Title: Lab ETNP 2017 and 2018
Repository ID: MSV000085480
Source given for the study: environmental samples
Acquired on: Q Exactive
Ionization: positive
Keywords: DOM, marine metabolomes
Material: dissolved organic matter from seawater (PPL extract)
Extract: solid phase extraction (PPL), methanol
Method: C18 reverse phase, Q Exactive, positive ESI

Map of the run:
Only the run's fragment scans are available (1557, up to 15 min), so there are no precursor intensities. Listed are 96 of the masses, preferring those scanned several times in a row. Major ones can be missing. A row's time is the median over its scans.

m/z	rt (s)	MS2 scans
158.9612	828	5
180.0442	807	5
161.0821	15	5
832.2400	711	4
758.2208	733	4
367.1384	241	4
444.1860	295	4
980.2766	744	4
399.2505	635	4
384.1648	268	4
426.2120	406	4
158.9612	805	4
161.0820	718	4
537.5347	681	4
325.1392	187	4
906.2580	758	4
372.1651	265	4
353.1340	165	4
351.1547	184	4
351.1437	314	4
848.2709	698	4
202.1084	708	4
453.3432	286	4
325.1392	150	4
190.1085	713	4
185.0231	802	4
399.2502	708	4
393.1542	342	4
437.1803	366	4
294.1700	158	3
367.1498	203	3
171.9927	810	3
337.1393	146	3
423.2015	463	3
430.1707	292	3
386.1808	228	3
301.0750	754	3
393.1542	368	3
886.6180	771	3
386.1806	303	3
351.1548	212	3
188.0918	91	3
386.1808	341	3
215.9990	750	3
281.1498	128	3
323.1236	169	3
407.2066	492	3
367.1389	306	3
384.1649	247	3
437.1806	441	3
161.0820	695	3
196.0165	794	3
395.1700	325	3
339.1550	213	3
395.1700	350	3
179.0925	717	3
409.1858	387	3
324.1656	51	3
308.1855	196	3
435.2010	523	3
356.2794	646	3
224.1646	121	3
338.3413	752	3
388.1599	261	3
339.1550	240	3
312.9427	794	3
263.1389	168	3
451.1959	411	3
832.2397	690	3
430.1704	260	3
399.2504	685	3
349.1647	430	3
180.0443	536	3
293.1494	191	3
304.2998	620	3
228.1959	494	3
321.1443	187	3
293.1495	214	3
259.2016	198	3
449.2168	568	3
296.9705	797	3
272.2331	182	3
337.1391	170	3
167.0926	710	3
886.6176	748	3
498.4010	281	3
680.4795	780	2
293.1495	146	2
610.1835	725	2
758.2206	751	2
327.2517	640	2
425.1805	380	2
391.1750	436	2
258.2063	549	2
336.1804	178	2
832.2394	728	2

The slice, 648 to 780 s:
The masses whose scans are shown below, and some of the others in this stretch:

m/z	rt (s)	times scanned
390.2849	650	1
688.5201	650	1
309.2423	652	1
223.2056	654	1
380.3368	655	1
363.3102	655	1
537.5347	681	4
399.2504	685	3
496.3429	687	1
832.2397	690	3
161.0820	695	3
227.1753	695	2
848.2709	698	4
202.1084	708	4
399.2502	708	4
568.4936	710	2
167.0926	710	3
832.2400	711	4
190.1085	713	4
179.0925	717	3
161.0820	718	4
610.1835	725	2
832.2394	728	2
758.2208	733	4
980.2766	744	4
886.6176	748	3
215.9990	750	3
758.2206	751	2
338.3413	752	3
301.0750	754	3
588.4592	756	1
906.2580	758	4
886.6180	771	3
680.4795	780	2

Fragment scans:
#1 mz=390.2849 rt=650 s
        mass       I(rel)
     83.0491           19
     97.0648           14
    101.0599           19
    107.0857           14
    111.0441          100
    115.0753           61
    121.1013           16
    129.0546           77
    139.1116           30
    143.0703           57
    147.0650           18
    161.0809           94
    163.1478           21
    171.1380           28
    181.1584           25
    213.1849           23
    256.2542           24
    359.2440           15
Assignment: Peaks explained: 161.0809 C7H13O4+, 143.0703 C7H11O3+, 139.1116 C9H15O+, 129.0546 C6H9O3+, 115.0753 C6H11O2+, 111.0441 C6H7O2+. C20H40NO6+; most likely C20H36O6 as [M+NH4]+. No structure assigned. Estimated probability 0.98. Class: Fatty Acyls.

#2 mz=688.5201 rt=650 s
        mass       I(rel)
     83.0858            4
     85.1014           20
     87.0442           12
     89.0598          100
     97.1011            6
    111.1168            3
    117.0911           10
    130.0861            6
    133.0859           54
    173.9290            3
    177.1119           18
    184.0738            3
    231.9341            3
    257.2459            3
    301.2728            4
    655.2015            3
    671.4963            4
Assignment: Fragments: 177.1119 C8H17O4+, 133.0859 C6H13O3+, 117.0911 C6H13O2+, 89.0598 C4H9O2+, 87.0442 C4H7O2+, 85.1014 C6H13+. C34H74NO12+; most likely C34H70O12 as [M+NH4]+. No structure assigned. Estimated probability 0.97. Class: Organooxygen compounds.
Candidates for C34H70O12 [M+NH4]+, with the chance of each:
- CCCCCCCCCCCCOCCOCCOCCOCCOCCOCCOCCOCCOCCOCCOCCO 0.46
- CCCCCCCCCCOCC(C)OCC(C)OCCOCCOCCOCCOCCOCCOCCOCCOCCO (in silico) 0.06
- something else 0.48

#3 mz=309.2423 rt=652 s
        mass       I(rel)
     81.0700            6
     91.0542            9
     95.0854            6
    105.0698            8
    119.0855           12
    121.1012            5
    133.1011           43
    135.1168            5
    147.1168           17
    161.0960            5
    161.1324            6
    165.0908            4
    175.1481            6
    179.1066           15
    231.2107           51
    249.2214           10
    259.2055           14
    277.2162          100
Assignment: Composition C19H33O3+; not identified further. Estimated probability 1.00.

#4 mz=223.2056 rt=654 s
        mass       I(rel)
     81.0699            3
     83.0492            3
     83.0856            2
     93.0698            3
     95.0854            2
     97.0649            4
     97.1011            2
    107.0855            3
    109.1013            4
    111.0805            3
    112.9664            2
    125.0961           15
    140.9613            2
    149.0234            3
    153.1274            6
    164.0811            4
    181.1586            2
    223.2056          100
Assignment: Assigned ions: 153.1274 C10H17O+, 125.0961 C8H13O+, 97.0649 C6H9O+. Composition C15H27O+; not identified further. Estimated probability 1.00.

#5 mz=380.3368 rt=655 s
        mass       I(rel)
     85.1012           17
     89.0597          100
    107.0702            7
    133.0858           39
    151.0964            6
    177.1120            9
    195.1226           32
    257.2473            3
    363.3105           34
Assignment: Mass differences fit NH3 to 363.3105. [M+NH4]+ of C20H42O5; probably 3,6,9,12-Tetraoxatetracosan-1-ol, CCCCCCCCCCCCOCCOCCOCCOCCO or a near isomer. Estimated probability 0.83. Class: Organooxygen compounds.

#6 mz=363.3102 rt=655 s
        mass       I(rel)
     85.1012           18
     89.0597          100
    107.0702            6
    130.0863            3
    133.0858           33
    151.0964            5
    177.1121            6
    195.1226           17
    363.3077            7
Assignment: Comes out with scan 5, and together they fit one molecule, C20H42O5, as [M+NH4]+ there and [M+H]+ here. The ion is then C20H43O5+.

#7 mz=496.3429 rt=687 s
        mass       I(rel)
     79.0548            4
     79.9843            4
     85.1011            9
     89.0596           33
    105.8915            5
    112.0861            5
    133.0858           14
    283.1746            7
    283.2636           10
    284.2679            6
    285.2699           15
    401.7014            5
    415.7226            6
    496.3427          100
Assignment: Ion formula probably C31H46NO4+. This spectrum alone may not be enough to confirm it. Estimated probability 0.53.

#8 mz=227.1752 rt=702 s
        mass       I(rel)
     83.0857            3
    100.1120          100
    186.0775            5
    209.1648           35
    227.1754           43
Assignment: Mass differences fit H2O to 209.1648. C12H23N2O2+; most likely C12H22N2O2 as [M+H]+. No structure assigned. Estimated probability 0.82.
Candidates for C12H22N2O2 [M+H]+, with the chance of each:
- 1,8-diazacyclotetradecane-2,7-dione, O=C1CCCCC(=O)NCCCCCCN1 0.56
- something else 0.44

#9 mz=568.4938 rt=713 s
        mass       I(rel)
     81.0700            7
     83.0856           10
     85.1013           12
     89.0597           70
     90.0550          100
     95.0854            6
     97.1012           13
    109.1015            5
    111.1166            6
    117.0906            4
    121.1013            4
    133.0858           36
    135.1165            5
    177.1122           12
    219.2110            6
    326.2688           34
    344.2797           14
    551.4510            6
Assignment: C34H66NO5+; most likely C34H65NO5 as [M+H]+. No structure assigned. Estimated probability 0.93. Class: Carboxylic acids and derivatives.
Candidates for C34H65NO5 [M+H]+, with the chance of each:
- COC(=O)CNC(=O)CC(CCCCCCCCCCC(C)C)OC(=O)CCCCCCCCCCCC(C)C (in silico) 0.08
- CCCCCCCCCCCCCC(CC(=O)NCC(=O)OC)OC(=O)CCCCCCCCCCCC(C)C (in silico) 0.07
- something else 0.85

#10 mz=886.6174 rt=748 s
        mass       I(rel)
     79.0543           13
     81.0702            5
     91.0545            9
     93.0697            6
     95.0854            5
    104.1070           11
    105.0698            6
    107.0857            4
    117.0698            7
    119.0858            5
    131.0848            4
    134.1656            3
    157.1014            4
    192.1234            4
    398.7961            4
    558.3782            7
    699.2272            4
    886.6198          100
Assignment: Ion formula probably C55H84NO8+.

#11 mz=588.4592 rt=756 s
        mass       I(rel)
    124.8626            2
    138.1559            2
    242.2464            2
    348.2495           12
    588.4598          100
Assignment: Composition C34H63NNaO5+; not identified further. Another ion of the same compound would help confirm this.

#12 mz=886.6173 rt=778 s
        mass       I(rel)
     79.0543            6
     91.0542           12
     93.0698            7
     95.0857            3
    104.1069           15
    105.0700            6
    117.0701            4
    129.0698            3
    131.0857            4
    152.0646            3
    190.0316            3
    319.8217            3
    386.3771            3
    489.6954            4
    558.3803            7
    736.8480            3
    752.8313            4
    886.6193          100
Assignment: Assigned ions: 558.3803 C33H52NO6+, 104.1069 C5H14NO+, 93.0698 C7H9+, 91.0542 C7H7+. Ion formula probably C55H84NO8+.

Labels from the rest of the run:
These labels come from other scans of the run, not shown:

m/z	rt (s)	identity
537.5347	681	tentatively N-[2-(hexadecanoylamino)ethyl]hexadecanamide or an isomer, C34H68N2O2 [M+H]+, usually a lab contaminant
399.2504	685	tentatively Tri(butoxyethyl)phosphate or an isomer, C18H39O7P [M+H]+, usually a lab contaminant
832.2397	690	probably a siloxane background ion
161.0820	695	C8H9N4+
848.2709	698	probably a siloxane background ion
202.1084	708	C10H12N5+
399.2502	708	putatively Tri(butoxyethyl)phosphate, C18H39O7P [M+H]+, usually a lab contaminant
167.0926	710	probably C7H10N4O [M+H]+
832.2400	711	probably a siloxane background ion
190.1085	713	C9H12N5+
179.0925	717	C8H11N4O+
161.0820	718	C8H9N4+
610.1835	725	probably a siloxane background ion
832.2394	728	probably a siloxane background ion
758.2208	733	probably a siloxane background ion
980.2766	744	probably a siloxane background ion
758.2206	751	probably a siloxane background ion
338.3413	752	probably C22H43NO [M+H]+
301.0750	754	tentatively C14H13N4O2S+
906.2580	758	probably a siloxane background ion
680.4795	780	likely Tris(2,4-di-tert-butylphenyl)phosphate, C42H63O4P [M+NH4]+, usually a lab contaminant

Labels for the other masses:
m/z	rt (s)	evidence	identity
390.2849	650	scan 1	probably C20H36O6 [M+NH4]+
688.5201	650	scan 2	probably C34H70O12 [M+NH4]+, in a PEG-type series, so probably a contaminant
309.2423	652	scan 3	C19H33O3+
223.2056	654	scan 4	C15H27O+
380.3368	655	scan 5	likely 3,6,9,12-Tetraoxatetracosan-1-ol or an isomer, C20H42O5 [M+NH4]+, usually a lab contaminant
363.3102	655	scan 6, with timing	probably [M+H]+ of the molecule that gives 380.3368 (likely 3,6,9,12-Tetraoxatetracosan-1-ol or an isomer), usually a lab contaminant
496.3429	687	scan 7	tentatively C31H46NO4+
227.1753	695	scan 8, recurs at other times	probably C12H22N2O2 [M+H]+ (perhaps background, or a peak's tail)
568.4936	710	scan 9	probably C34H65NO5 [M+H]+
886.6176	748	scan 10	tentatively C55H84NO8+
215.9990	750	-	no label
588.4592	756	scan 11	probably C34H63NNaO5+
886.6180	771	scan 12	tentatively C55H84NO8+

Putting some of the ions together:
- At 655 s, 2 masses probably come from one molecule, likely 3,6,9,12-Tetraoxatetracosan-1-ol or an isomer (C20H42O5), usually a lab contaminant: 380.3368 [M+NH4]+ and 363.3102 [M+H]+.